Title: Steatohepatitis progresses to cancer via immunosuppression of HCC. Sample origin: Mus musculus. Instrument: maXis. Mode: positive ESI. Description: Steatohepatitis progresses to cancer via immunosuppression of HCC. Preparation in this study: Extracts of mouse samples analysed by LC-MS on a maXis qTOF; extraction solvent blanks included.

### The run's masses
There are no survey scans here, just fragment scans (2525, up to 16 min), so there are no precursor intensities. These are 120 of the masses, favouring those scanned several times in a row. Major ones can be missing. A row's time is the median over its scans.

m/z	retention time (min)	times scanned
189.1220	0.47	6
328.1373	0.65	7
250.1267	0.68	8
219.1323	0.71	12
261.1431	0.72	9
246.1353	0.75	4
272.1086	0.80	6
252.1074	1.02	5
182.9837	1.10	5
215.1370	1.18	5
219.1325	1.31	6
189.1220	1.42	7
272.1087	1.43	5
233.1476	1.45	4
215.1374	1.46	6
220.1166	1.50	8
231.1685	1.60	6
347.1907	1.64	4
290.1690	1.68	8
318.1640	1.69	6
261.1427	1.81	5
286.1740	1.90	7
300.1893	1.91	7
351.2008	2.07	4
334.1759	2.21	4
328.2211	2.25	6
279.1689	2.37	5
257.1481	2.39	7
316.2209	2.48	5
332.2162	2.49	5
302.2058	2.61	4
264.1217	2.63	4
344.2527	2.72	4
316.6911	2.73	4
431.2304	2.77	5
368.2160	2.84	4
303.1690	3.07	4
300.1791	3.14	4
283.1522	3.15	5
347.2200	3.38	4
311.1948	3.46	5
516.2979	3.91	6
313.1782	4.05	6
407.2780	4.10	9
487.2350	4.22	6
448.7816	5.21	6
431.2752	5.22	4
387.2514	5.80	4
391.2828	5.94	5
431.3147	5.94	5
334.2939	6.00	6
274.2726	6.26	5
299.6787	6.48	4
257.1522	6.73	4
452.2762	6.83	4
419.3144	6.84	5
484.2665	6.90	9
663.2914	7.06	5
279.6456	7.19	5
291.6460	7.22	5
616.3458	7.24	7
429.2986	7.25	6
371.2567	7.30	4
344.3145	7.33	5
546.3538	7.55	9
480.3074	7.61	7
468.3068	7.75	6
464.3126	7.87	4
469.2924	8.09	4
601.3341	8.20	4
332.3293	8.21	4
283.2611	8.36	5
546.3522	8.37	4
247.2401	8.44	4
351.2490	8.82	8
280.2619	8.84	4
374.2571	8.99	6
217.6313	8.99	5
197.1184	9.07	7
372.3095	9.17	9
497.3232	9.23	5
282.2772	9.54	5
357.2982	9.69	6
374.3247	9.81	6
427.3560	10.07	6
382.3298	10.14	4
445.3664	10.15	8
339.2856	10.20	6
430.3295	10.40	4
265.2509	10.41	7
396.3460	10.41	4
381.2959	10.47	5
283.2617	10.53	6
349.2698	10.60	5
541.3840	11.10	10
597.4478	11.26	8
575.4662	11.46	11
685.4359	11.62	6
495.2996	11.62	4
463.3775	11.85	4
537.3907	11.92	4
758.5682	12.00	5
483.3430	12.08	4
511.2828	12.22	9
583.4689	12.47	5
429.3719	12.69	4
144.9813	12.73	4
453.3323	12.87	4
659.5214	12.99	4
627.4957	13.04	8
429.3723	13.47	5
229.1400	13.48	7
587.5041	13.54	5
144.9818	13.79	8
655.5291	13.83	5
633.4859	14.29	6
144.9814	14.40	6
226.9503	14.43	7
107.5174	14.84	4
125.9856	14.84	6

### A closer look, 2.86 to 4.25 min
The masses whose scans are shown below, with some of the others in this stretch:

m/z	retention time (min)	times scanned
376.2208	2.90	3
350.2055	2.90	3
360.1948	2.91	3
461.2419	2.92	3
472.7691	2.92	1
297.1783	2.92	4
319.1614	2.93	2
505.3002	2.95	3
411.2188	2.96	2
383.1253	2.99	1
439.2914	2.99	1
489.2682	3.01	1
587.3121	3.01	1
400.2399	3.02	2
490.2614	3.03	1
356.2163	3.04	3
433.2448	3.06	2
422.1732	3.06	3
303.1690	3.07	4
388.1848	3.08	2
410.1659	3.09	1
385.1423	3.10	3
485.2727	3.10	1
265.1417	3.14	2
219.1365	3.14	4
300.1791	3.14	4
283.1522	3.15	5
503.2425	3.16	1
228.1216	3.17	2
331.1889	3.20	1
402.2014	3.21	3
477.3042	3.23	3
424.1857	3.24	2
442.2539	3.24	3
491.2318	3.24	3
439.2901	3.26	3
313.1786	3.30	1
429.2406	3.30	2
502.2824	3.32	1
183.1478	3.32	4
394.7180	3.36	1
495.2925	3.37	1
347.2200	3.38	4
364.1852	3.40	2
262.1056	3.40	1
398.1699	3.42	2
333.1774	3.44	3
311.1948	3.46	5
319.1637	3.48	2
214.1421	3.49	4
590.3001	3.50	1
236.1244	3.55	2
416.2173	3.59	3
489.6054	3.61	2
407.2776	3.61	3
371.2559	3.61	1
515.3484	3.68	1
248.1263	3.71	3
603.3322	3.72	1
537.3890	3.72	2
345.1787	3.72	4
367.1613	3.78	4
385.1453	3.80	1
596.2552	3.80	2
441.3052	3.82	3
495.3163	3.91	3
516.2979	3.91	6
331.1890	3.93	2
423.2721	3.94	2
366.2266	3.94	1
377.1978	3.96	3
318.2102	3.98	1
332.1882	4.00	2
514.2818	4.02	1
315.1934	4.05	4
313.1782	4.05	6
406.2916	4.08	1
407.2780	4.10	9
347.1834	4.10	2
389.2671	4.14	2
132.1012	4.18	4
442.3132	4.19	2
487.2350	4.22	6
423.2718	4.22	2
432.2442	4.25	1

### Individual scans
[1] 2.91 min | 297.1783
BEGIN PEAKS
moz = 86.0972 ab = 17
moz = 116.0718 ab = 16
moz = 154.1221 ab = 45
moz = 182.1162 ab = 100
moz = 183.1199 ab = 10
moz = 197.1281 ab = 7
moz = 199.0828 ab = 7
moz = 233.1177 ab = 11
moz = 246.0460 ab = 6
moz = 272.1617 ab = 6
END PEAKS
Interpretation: Ion C15H25N2O4+, likely [M+H]+ of C15H24N2O4; structure open. This scan alone may not settle the call. Estimated probability 0.72.
Peaks:
  m/z 233.1177 C14H17O3+
  m/z 197.1281 C10H17N2O2+
  m/z 182.1162 C10H16NO2+
  m/z 154.1221 C9H16NO+
  m/z 86.0972 C5H12N+

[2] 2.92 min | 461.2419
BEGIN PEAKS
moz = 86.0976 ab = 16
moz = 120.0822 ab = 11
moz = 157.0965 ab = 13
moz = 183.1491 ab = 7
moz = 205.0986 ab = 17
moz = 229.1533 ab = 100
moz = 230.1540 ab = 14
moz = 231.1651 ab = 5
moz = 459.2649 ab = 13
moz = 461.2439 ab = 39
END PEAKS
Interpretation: Ion C20H37N4O6S+, likely [M+H]+ of C20H36N4O6S; structure open. Estimated probability 0.90. Class: Carboxylic acids and derivatives.
Possible structures for C20H36N4O6S [M+H]+ (probability):
  CCC(C)C(NC(=O)C1CCCN1C(=O)C(CCSC)NC(=O)C(N)C(C)O)C(=O)O (in silico) 8%
  CSCCC(NC(=O)C(N)C(C)O)C(=O)N1CCCC1C(=O)NC(CC(C)C)C(=O)O (in silico) 3%
  something else 89%
Peaks:
  m/z 461.2439 precursor
  m/z 229.1533 C11H21N2O3+
  m/z 183.1491 C10H19N2O+
  m/z 157.0965 C7H13N2O2+
  m/z 120.0822 C5H14NS+

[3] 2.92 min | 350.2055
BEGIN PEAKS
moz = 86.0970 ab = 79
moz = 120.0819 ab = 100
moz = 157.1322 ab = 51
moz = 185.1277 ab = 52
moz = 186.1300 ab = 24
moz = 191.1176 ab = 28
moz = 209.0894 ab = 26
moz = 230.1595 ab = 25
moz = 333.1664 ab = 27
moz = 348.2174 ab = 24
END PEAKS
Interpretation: Ion C18H28N3O4+, likely [M+H]+ of C18H27N3O4; structure open.

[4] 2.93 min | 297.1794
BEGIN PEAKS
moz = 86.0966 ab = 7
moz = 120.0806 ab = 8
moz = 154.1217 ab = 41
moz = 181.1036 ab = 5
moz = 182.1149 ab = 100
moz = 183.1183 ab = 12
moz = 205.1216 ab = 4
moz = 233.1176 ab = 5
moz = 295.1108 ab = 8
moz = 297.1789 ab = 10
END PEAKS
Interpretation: Ion formula probably C15H25N2O4+. This scan alone may not settle the call. Some main peaks are unassigned, so the spectrum may be mixed.

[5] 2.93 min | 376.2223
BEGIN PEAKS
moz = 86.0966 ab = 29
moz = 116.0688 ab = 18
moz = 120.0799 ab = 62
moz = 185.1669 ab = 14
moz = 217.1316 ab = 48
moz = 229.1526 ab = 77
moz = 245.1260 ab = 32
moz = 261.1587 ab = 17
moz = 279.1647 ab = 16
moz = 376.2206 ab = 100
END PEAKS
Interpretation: Ion C20H30N3O4+, likely [M+H]+ of C20H29N3O4; structure open. This scan alone may not settle the call. Estimated probability 0.72.
Possible structures for C20H29N3O4 [M+H]+ (probability):
  Phe-Pro-Ile, CCC(C)C(NC(=O)C1CCCN1C(=O)C(N)Cc1ccccc1)C(=O)O 10%
  Leu-Pro-Phe, CC(C)CC(N)C(=O)N1CCCC1C(=O)NC(Cc1ccccc1)C(=O)O 5%
  Ile-Phe-Pro, CCC(C)C(N)C(=O)NC(Cc1ccccc1)C(=O)N1CCCC1C(=O)O 4%
  Leu-Phe-Pro, CC(C)CC(N)C(=O)NC(Cc1ccccc1)C(=O)N1CCCC1C(=O)O 4%
  something else 77%
Peaks:
  m/z 376.2206 precursor
  m/z 261.1587 C15H21N2O2+
  m/z 245.1260 C14H17N2O2+
  m/z 229.1526 C11H21N2O3+
  m/z 217.1316 C13H17N2O+
  m/z 120.0799 C8H10N+
  m/z 116.0688 C5H10NO2+
  m/z 86.0966 C5H12N+

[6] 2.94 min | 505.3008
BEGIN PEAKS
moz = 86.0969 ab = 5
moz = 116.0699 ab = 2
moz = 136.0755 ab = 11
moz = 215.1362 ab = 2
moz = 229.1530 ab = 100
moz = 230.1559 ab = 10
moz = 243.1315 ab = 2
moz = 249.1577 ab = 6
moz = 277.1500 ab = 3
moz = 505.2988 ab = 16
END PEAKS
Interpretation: Tentatively CCC(C)C(NC(=O)C1CCCN1C(=O)C(NC(=O)C(N)Cc1ccc(O)cc1)C(C)CC)C(=O)O or a related isomer (C26H40N4O6, [M+H]+). Estimated probability 0.53.
Possible structures for C26H40N4O6 [M+H]+ (probability):
  CCC(C)C(NC(=O)C1CCCN1C(=O)C(NC(=O)C(N)Cc1ccc(O)cc1)C(C)CC)C(=O)O 38%
  CCC(C)C(NC(=O)C1CCCN1C(=O)C(CC(C)C)NC(=O)C(N)Cc1ccc(O)cc1)C(=O)O (in silico) 3%
  CCC(C)C(NC(=O)C(N)Cc1ccc(O)cc1)C(=O)N1CCCC1C(=O)NC(CC(C)C)C(=O)O (in silico) 3%
  something else 56%
Peaks:
  m/z 505.2988 precursor
  m/z 249.1577 C14H21N2O2+
  m/z 229.1530 C11H21N2O3+
  m/z 136.0755 C8H10NO+
  m/z 86.0969 C5H12N+

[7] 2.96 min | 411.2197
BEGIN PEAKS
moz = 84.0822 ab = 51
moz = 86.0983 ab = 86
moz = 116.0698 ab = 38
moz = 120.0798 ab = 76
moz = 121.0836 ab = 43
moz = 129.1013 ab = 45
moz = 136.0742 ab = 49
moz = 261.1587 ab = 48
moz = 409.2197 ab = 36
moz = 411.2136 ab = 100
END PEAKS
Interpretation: Fragments with one fitting formula: 116.0698 C5H10NO2+.

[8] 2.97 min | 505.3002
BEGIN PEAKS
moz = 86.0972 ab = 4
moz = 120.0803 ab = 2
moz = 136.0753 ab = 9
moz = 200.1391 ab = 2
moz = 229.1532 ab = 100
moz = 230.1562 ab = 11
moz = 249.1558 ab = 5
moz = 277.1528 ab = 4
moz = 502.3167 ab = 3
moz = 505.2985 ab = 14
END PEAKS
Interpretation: Tentatively CCC(C)C(NC(=O)C1CCCN1C(=O)C(NC(=O)C(N)Cc1ccc(O)cc1)C(C)CC)C(=O)O or a related isomer (C26H40N4O6, [M+H]+). Estimated probability 0.53. Class: Polypeptides.
Possible structures for C26H40N4O6 [M+H]+ (probability):
  CCC(C)C(NC(=O)C1CCCN1C(=O)C(NC(=O)C(N)Cc1ccc(O)cc1)C(C)CC)C(=O)O 38%
  CCC(C)C(NC(=O)C1CCCN1C(=O)C(CC(C)C)NC(=O)C(N)Cc1ccc(O)cc1)C(=O)O (in silico) 3%
  CCC(C)C(NC(=O)C(N)Cc1ccc(O)cc1)C(=O)N1CCCC1C(=O)NC(CC(C)C)C(=O)O (in silico) 3%
  something else 56%
Peaks:
  m/z 505.2985 precursor
  m/z 229.1532 C11H21N2O3+
  m/z 136.0753 C8H10NO+
  m/z 86.0972 C5H12N+

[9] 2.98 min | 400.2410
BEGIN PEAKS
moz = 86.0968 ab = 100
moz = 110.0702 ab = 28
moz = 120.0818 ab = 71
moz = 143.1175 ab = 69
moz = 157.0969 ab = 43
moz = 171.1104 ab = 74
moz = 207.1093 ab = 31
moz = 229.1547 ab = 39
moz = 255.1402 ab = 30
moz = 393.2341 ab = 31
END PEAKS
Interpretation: Fragments with one fitting formula: 86.0968 C5H12N+. Commonly read as 86.0968 (leucine or isoleucine immonium), though other structures fit.

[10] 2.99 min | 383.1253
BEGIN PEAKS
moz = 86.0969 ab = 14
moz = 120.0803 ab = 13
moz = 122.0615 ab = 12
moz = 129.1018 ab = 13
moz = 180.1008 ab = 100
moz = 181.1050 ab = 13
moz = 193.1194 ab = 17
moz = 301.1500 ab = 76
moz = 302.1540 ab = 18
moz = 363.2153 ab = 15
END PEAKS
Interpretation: Fragments with one fitting formula: 120.0803 C8H10N+, 86.0969 C5H12N+.

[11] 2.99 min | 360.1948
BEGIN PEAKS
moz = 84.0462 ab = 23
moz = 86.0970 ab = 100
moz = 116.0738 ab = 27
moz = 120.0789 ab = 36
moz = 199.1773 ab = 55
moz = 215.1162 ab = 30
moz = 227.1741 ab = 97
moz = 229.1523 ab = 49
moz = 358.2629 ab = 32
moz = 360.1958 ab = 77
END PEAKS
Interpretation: Ion C16H30N3O4S+, likely [M+H]+ of C16H29N3O4S; structure open. This scan alone may not settle the call. Estimated probability 0.88.
Peaks:
  m/z 360.1958 precursor
  m/z 229.1523 C11H21N2O3+
  m/z 227.1741 C12H23N2O2+
  m/z 215.1162 C13H15N2O+
  m/z 120.0789 C8H10N+
  m/z 86.0970 C5H12N+

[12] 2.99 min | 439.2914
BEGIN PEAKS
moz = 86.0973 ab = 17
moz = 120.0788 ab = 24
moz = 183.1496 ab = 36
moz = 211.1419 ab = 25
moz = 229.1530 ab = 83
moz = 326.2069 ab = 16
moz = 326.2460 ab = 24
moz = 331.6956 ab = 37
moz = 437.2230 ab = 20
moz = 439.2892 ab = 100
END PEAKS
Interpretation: Ion C22H39N4O5+, likely [M+H]+ of C22H38N4O5; structure open. This scan alone may not settle the call. Estimated probability 0.91.
Possible structures for C22H38N4O5 [M+H]+ (probability):
  CCC(C)C(N)C(=O)N1CCCC1C(=O)NC(CC(C)C)C(=O)N1CCCC1C(=O)O (in silico) 6%
  CC(C)CC(N)C(=O)N1CCCC1C(=O)NC(CC(C)C)C(=O)N1CCCC1C(=O)O (in silico) 6%
  CCC(C)C(NC(=O)C1CCCN1C(=O)C(N)CC(C)C)C(=O)N1CCCC1C(=O)O (in silico) 4%
  something else 84%
Peaks:
  m/z 439.2892 precursor
  m/z 326.2069 C16H28N3O4+
  m/z 229.1530 C11H21N2O3+
  m/z 211.1419 C11H19N2O2+
  m/z 183.1496 C10H19N2O+
  m/z 120.0788 C8H10N+
  m/z 86.0973 C5H12N+

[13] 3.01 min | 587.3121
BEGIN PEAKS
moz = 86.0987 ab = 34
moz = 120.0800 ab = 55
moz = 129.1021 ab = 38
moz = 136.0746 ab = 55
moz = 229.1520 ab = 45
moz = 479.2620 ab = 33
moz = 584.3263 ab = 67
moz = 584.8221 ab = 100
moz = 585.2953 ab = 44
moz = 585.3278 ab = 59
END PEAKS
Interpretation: Fragments with one fitting formula: 120.0800 C8H10N+. Commonly read as 120.0800 (phenylalanine immonium), though other structures fit.

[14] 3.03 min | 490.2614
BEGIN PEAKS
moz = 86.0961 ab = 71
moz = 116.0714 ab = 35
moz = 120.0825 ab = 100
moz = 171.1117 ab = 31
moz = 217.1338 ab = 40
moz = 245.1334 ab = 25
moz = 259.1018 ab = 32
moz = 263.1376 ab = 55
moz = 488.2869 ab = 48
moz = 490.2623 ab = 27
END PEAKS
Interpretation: Fragments with one fitting formula: 116.0714 C5H10NO2+, 86.0961 C5H12N+. Commonly read as 86.0961 (leucine or isoleucine immonium), though other structures fit.

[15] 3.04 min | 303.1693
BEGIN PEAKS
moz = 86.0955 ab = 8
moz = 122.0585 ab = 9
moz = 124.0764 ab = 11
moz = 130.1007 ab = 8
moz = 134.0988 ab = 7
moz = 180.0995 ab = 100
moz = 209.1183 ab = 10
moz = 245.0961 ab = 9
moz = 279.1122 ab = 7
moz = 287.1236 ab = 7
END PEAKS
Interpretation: Ion C17H23N2O3+, likely [M+H]+ of C17H22N2O3; structure open. Estimated probability 0.82.
Peaks:
  m/z 180.0995 C10H14NO2+
  m/z 124.0764 C7H10NO+
  m/z 122.0585 C7H8NO+
  m/z 86.0955 C5H12N+

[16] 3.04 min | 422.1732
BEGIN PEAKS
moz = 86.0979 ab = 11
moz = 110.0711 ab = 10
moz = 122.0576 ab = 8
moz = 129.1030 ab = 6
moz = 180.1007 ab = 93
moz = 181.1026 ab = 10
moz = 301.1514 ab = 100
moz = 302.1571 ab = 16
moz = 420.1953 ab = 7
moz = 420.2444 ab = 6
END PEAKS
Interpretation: Ion formula probably C20H28N3O5S+. Estimated probability 0.62.
Peaks:
  m/z 301.1514 C17H21N2O3+
  m/z 180.1007 C10H14NO2+
  m/z 110.0711 C5H8N3+

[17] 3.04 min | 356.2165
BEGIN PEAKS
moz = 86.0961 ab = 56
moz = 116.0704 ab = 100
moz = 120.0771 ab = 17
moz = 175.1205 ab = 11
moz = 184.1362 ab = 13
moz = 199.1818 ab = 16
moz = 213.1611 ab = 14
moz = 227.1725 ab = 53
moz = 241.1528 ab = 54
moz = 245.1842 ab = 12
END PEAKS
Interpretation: Ion formula probably C17H30N3O5+. This scan alone may not settle the call. Estimated probability 0.78.
Peaks:
  m/z 245.1842 C12H25N2O3+
  m/z 241.1528 C12H21N2O3+
  m/z 227.1725 C12H23N2O2+
  m/z 213.1611 C16H21+
  m/z 120.0771 C3H10N3O2+
  m/z 116.0704 C5H10NO2+
  m/z 86.0961 C5H12N+

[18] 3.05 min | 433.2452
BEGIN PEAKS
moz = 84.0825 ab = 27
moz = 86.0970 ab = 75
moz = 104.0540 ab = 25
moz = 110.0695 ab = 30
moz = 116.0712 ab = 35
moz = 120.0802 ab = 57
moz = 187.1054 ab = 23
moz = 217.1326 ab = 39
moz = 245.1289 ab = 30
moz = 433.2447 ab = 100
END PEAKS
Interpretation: Fragments with one fitting formula: 120.0802 C8H10N+, 116.0712 C5H10NO2+, 86.0970 C5H12N+. Commonly read as 120.0802 (phenylalanine immonium), 86.0970 (leucine or isoleucine immonium), though other structures fit.

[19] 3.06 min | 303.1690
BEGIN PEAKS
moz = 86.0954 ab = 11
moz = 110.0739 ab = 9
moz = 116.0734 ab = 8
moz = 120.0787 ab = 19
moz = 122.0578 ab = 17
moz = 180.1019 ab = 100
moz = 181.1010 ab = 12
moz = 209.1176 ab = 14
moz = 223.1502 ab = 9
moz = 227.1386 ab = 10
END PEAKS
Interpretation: Ion C17H23N2O3+, likely [M+H]+ of C17H22N2O3; structure open. Estimated probability 0.72.
Peaks:
  m/z 227.1386 C11H19N2O3+
  m/z 209.1176 C12H17O3+
  m/z 181.1010 C14H13+
  m/z 180.1019 C10H14NO2+
  m/z 86.0954 C5H12N+

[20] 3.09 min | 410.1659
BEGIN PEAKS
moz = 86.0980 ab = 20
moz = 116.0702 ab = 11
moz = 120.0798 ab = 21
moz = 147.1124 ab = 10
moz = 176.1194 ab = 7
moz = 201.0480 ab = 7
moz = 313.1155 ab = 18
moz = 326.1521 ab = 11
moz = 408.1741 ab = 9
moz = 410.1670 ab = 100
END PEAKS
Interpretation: Ion C20H25N3NaO5+, likely [M+Na]+ of C20H25N3O5; structure open. Estimated probability 0.93. Class: Carboxylic acids and derivatives. This ion alone may not settle the call.
Peaks:
  m/z 410.1670 precursor
  m/z 120.0798 C8H10N+
  m/z 116.0702 C5H10NO2+

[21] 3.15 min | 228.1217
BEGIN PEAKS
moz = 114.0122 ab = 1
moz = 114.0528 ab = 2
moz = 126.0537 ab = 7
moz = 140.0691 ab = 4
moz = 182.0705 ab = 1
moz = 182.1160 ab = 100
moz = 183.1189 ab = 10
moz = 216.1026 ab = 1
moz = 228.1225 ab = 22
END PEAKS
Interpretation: Ion C11H18NO4+, likely [M+H]+ of C11H17NO4; structure open. Estimated probability 0.98. Class: Carboxylic acids and derivatives.
Possible structures for C11H17NO4 [M+H]+ (probability):
  2-(2,6-dioxopiperidin-1-yl)-4-methylpentanoic acid, CC(C)CC(C(=O)O)N1C(=O)CCCC1=O 14%
  2-(2,6-dioxopiperidin-1-yl)-3-methylpentanoic acid, CCC(C)C(C(=O)O)N1C(=O)CCCC1=O 14%
  2-(2,6-dioxopiperidin-1-yl)hexanoic acid, CCCCC(C(=O)O)N1C(=O)CCCC1=O 8%
  something else 64%
Peaks:
  m/z 228.1225 precursor
  m/z 182.1160 C10H16NO2+
  m/z 126.0537 C6H8NO2+

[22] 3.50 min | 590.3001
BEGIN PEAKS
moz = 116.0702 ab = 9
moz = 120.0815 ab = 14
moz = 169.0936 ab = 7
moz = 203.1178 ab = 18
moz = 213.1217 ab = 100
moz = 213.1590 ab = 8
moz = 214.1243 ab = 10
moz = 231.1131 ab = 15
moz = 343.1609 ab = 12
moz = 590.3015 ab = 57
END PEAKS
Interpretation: Ion C29H44N5O6S+, likely [M+H]+ of C29H43N5O6S; structure open. Estimated probability 0.92.
Possible structures for C29H43N5O6S [M+H]+ (probability):
  CSCCC(NC(=O)C(N)C(C)C)C(=O)NC(Cc1ccccc1)C(=O)N1CCCC1C(=O)N1CCCC1C(=O)O (in silico) 20%
  something else 80%
Peaks:
  m/z 590.3015 precursor
  m/z 213.1590 C11H21N2O2+
  m/z 213.1217 C10H17N2O3+
  m/z 203.1178 C12H15N2O+
  m/z 120.0815 C8H10N+
  m/z 116.0702 C5H10NO2+

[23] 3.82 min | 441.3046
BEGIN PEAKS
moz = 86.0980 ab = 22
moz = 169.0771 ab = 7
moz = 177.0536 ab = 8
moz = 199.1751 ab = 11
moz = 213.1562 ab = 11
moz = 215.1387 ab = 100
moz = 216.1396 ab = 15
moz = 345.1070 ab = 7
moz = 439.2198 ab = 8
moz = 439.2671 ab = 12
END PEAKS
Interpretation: Ion formula probably C22H41N4O5+. Estimated probability 0.57.
Peaks:
  m/z 215.1387 C10H19N2O3+
  m/z 177.0536 C10H9O3+

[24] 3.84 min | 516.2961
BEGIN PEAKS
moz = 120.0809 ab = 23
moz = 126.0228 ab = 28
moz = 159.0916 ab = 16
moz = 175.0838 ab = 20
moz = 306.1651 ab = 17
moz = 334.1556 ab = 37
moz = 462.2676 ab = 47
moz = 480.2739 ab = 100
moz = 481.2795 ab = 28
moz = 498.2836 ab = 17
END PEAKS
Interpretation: Ion C26H46NO7S+, likely [M+H]+ of C26H45NO7S; structure open. Estimated probability 0.77. Class: Steroids and steroid derivatives.
Possible structures for C26H45NO7S [M+H]+ (probability):
  taurohyocholic acid, CC(CCC(=O)NCCS(=O)(=O)O)C1CCC2C3C(O)C(O)C4CC(O)CCC4(C)C3CCC12C 14%
  CC(CCC(=O)NCCS(=O)(=O)O)C1CCC2C3(O)CCC4CC(O)CCC4(C)C3CC(O)C12C 6%
  something else 80%
Peaks:
  m/z 498.2836 C26H44NO6S+
  m/z 480.2739 C26H42NO5S+
  m/z 462.2676 C26H40NO4S+
  m/z 120.0809 C8H10N+

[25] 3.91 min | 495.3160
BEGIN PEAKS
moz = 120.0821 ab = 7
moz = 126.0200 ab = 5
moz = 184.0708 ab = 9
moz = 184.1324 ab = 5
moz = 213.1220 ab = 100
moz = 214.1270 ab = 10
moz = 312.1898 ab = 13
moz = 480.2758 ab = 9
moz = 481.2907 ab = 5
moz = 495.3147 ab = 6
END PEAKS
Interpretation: Ion formula probably C25H43N4O6+. Estimated probability 0.67.
Peaks:
  m/z 495.3147 precursor
  m/z 312.1898 C15H26N3O4+
  m/z 213.1220 C10H17N2O3+
  m/z 184.1324 C10H18NO2+
  m/z 184.0708 C7H10N3O3+

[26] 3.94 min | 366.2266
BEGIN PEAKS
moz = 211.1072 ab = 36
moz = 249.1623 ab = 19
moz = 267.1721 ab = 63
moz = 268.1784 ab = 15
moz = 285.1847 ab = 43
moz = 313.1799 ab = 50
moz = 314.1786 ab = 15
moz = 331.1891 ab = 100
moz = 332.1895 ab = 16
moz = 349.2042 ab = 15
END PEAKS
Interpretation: Ion C20H32NO5+, likely [M+NH4]+ of C20H28O5; structure open. Estimated probability 0.74.
Peaks:
  m/z 331.1891 C20H27O4+
  m/z 313.1799 C20H25O3+
  m/z 285.1847 C19H25O2+
  m/z 267.1721 C19H23O+
  m/z 249.1623 C19H21+

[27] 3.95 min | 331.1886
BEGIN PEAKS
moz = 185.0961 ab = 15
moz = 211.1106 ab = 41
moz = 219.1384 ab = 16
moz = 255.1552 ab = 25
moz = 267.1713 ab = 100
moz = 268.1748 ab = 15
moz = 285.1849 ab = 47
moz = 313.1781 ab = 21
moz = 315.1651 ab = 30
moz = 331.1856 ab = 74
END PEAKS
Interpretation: Elutes with scan 26, and the two masses fit one molecule, C20H28O5, as [M+NH4]+ there and [M+H-H2O]+ here. So this ion is probably C20H27O4+.
Peaks:
  m/z 331.1856 precursor
  m/z 313.1781 C20H25O3+
  m/z 285.1849 C19H25O2+
  m/z 267.1713 C19H23O+
  m/z 219.1384 C14H19O2+
  m/z 211.1106 C15H15O+
  m/z 185.0961 C13H13O+

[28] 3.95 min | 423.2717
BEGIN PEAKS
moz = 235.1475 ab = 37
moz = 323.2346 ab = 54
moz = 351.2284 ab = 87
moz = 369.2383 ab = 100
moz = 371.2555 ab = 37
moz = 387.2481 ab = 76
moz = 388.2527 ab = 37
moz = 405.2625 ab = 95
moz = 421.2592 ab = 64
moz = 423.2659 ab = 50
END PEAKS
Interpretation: Precursor loses H2O to 405.2625, 2 H2O to 387.2481, 3 H2O to 369.2383.

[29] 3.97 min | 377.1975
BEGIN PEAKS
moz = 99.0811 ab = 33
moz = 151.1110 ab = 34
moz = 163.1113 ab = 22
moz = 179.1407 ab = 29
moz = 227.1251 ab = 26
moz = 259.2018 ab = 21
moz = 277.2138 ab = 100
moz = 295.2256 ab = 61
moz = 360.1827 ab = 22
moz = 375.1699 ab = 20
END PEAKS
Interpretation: Fragments with one fitting formula: 99.0811 C6H11O+.

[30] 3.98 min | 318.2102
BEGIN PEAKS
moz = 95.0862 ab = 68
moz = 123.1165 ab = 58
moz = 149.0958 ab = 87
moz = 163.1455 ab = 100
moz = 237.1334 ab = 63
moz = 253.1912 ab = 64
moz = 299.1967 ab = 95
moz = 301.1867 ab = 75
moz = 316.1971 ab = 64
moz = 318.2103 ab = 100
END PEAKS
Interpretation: Ion formula probably C16H32NO3S+. This spectrum alone may not be enough to confirm it.

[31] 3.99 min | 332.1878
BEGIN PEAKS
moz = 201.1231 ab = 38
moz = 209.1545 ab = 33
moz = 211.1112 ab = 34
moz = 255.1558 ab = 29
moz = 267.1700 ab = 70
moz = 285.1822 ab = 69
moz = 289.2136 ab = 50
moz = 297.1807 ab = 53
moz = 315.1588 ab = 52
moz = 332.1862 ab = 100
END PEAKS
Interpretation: Ion formula probably C16H30NO4S+. This scan alone may not settle the call. Some main peaks are unassigned, so the spectrum may be mixed.

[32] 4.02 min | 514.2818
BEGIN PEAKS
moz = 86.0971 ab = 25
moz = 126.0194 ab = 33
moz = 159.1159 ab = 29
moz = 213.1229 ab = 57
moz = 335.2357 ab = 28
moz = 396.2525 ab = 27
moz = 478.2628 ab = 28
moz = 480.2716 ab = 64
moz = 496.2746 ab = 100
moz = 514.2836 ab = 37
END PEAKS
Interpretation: Ion formula probably C26H44NO7S+.

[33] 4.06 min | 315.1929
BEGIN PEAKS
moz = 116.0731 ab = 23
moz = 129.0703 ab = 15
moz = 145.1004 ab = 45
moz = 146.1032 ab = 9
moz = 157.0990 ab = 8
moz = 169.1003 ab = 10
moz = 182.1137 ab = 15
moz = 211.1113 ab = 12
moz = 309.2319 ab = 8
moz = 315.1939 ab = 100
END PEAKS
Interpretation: Ion C20H27O3+, likely [M+H]+ of C20H26O3; structure open.

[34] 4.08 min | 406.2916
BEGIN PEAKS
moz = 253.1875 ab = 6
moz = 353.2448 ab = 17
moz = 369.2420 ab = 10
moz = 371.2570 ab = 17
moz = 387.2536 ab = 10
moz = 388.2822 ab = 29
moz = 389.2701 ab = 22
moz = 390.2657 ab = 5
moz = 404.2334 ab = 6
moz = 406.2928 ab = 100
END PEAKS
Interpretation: Ion formula probably C24H40NO4+. Estimated probability 0.87.
Peaks:
  m/z 406.2928 precursor
  m/z 389.2701 C24H37O4+
  m/z 388.2822 C24H38NO3+
  m/z 371.2570 C24H35O3+
  m/z 353.2448 C24H33O2+

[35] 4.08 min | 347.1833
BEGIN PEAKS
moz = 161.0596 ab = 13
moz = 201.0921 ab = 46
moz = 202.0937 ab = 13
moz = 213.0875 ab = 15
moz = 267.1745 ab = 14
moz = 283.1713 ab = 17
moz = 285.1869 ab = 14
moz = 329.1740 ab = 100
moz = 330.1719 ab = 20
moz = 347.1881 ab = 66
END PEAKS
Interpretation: Precursor loses H2O to 329.1740.

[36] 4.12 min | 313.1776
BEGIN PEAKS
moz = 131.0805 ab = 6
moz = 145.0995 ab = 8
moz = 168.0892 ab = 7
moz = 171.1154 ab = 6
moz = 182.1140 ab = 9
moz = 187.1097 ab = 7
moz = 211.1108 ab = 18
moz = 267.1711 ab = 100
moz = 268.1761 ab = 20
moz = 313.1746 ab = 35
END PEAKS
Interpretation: Ion C20H25O3+, likely [M+H]+ of C20H24O3; structure open. Estimated probability 0.81.
Peaks:
  m/z 313.1746 precursor
  m/z 267.1711 C19H23O+
  m/z 211.1108 C15H15O+
  m/z 187.1097 C13H15O+
  m/z 171.1154 C13H15+
  m/z 145.0995 C11H13+

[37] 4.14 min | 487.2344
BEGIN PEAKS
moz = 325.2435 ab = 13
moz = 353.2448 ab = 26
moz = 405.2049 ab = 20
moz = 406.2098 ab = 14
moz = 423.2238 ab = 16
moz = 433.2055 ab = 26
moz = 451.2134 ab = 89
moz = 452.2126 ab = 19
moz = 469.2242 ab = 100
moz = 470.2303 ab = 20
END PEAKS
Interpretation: Ranked ion formulas (unconfirmed): C25H35N4O4S+ 0.13. Precursor loses H2O to 469.2242, 2 H2O to 451.2134, 3 H2O to 433.2055.

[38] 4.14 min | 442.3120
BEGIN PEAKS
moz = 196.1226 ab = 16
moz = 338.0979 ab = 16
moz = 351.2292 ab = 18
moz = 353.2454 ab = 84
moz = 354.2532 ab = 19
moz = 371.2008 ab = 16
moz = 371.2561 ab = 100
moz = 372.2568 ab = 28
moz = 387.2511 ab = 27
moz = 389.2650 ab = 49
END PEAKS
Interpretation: Ion formula probably C24H44NO6+. Estimated probability 0.83. Class: Steroids and steroid derivatives.
Possible structures for C24H40O6 [M+NH4]+ (probability):
  CC(CCC(=O)O)C1CCC2C3C(O)CC4CCC(O)C(O)C4(C)C3CC(O)C12C 6%
  CC(CCC(=O)O)C1CCC2C3C(O)CC4C(O)CC(O)CC4(C)C3CC(O)C12C 3%
  1beta-Hydroxycholic acid, CC(CCC(=O)O)C1CCC2C3C(O)CC4CC(O)CC(O)C4(C)C3CC(O)C12C 3%
  something else 88%
Peaks:
  m/z 389.2650 C24H37O4+
  m/z 371.2561 C24H35O3+
  m/z 353.2454 C24H33O2+

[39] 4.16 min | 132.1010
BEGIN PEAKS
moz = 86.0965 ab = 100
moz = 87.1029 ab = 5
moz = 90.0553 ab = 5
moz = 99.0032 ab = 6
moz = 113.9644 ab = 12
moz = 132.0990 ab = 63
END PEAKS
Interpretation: Ranked ion formulas (unconfirmed): C6H14NO2+ 0.56. If right, neutral C6H13NO2, [M+H]+. Assuming C6H14NO2+: peaks explained: 90.0553 C3H8NO2+, 86.0965 C5H12N+. Precursor loses CH2O2 to 86.0965.

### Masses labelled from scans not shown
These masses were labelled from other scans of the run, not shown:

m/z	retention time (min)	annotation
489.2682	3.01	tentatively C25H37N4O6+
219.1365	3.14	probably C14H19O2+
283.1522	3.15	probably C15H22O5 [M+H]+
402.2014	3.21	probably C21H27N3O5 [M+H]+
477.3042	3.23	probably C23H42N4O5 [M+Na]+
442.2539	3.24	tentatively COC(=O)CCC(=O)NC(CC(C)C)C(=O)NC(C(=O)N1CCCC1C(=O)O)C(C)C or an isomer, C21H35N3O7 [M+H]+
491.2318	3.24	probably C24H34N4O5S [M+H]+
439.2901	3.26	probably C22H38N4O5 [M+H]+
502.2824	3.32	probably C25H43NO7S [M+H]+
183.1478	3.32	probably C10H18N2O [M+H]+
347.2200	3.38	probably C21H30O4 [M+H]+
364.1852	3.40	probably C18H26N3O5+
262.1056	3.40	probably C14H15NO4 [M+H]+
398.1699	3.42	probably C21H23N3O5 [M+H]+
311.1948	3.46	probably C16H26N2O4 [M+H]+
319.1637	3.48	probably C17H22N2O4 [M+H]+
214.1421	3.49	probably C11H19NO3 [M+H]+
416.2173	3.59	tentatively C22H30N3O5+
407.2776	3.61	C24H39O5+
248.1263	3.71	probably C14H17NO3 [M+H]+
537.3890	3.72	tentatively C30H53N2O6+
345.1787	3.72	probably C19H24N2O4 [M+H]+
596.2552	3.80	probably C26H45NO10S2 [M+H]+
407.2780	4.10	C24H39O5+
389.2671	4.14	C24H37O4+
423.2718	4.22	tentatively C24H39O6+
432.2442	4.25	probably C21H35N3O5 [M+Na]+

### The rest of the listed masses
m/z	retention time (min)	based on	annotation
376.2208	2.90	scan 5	probably C20H29N3O4 [M+H]+
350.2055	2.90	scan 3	probably C18H27N3O4 [M+H]+
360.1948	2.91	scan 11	probably C16H29N3O4S [M+H]+
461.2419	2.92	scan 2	probably C20H36N4O6S [M+H]+
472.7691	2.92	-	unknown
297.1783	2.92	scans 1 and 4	probably C15H24N2O4 [M+H]+
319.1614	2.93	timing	probably [M+Na]+ of the molecule that gives 297.1783 (C15H24N2O4)
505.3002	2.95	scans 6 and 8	tentatively CCC(C)C(NC(=O)C1CCCN1C(=O)C(NC(=O)C(N)Cc1ccc(O)cc1)C(C)CC)C(=O)O or an isomer, C26H40N4O6 [M+H]+
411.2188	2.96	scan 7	unknown
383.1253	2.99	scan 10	unknown
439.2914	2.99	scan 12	probably C22H38N4O5 [M+H]+
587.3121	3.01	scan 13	unknown
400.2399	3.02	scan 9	unknown
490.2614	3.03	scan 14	unknown
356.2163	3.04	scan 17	tentatively C17H30N3O5+
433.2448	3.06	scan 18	unknown
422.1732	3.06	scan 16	tentatively C20H28N3O5S+
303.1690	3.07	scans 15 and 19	probably C17H22N2O3 [M+H]+
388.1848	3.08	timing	probably [M+H]+ of the molecule that gives 410.1659 (C20H25N3O5)
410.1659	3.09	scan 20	probably C20H25N3O5 [M+Na]+
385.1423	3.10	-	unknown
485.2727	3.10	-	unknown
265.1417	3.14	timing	probably [M+H-H2O]+ of the molecule that gives 283.1522 (C15H22O5)
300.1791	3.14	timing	probably [M+NH4]+ of the molecule that gives 283.1522 (C15H22O5)
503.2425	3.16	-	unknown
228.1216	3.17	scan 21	probably C11H17NO4 [M+H]+
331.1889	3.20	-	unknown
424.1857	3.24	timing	probably [M+Na]+ of the molecule that gives 402.2014 (C21H27N3O5)
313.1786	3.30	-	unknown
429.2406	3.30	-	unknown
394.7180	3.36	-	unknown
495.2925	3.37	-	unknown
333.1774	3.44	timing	probably [M+Na]+ of the molecule that gives 311.1948 (C16H26N2O4)
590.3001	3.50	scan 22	probably C29H43N5O6S [M+H]+
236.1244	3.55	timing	probably [M+Na]+ of the molecule that gives 214.1421 (C11H19NO3)
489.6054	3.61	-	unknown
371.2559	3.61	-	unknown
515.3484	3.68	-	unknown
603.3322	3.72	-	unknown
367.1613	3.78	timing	probably [M+Na]+ of the molecule that gives 345.1787 (C19H24N2O4)
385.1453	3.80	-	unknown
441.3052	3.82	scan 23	tentatively C22H41N4O5+
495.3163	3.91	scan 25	tentatively C25H43N4O6+
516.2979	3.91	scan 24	probably C26H45NO7S [M+H]+
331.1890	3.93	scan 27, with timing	probably [M+H-H2O]+ of the molecule that gives 366.2266 (C20H28O5)
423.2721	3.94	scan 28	unknown
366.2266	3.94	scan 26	probably C20H28O5 [M+NH4]+
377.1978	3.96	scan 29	unknown
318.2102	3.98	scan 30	tentatively C16H32NO3S+
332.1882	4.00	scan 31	tentatively C16H30NO4S+ (the spectrum may be mixed)
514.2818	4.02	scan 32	tentatively C26H44NO7S+
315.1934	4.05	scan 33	probably C20H26O3 [M+H]+
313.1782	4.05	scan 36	probably C20H24O3 [M+H]+
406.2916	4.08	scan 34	tentatively C24H40NO4+
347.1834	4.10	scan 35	unknown
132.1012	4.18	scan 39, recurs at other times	unknown (perhaps background, or a peak's tail)
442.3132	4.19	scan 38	tentatively C24H44NO6+
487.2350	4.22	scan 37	unknown

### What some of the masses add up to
- At 2.92 min, 2 masses probably come from one molecule, C15H24N2O4: 297.1783 [M+H]+ and 319.1614 [M+Na]+.
- At 3.09 min, 2 masses probably come from one molecule, C20H25N3O5: 410.1659 [M+Na]+ and 388.1848 [M+H]+.
- At 3.15 min, 3 masses probably come from one molecule, C15H22O5: 283.1522 [M+H]+, 300.1791 [M+NH4]+ and 265.1417 [M+H-H2O]+.
- At 3.21 min, 2 masses probably come from one molecule, C21H27N3O5: 402.2014 [M+H]+ and 424.1857 [M+Na]+.
- At 3.46 min, 2 masses probably come from one molecule, C16H26N2O4: 311.1948 [M+H]+ and 333.1774 [M+Na]+.
- At 3.49 min, 2 masses probably come from one molecule, C11H19NO3: 214.1421 [M+H]+ and 236.1244 [M+Na]+.
- At 3.72 min, 2 masses probably come from one molecule, C19H24N2O4: 345.1787 [M+H]+ and 367.1613 [M+Na]+.
- At 3.94 min, 2 masses probably come from one molecule, C20H28O5: 366.2266 [M+NH4]+ and 331.1890 [M+H-H2O]+.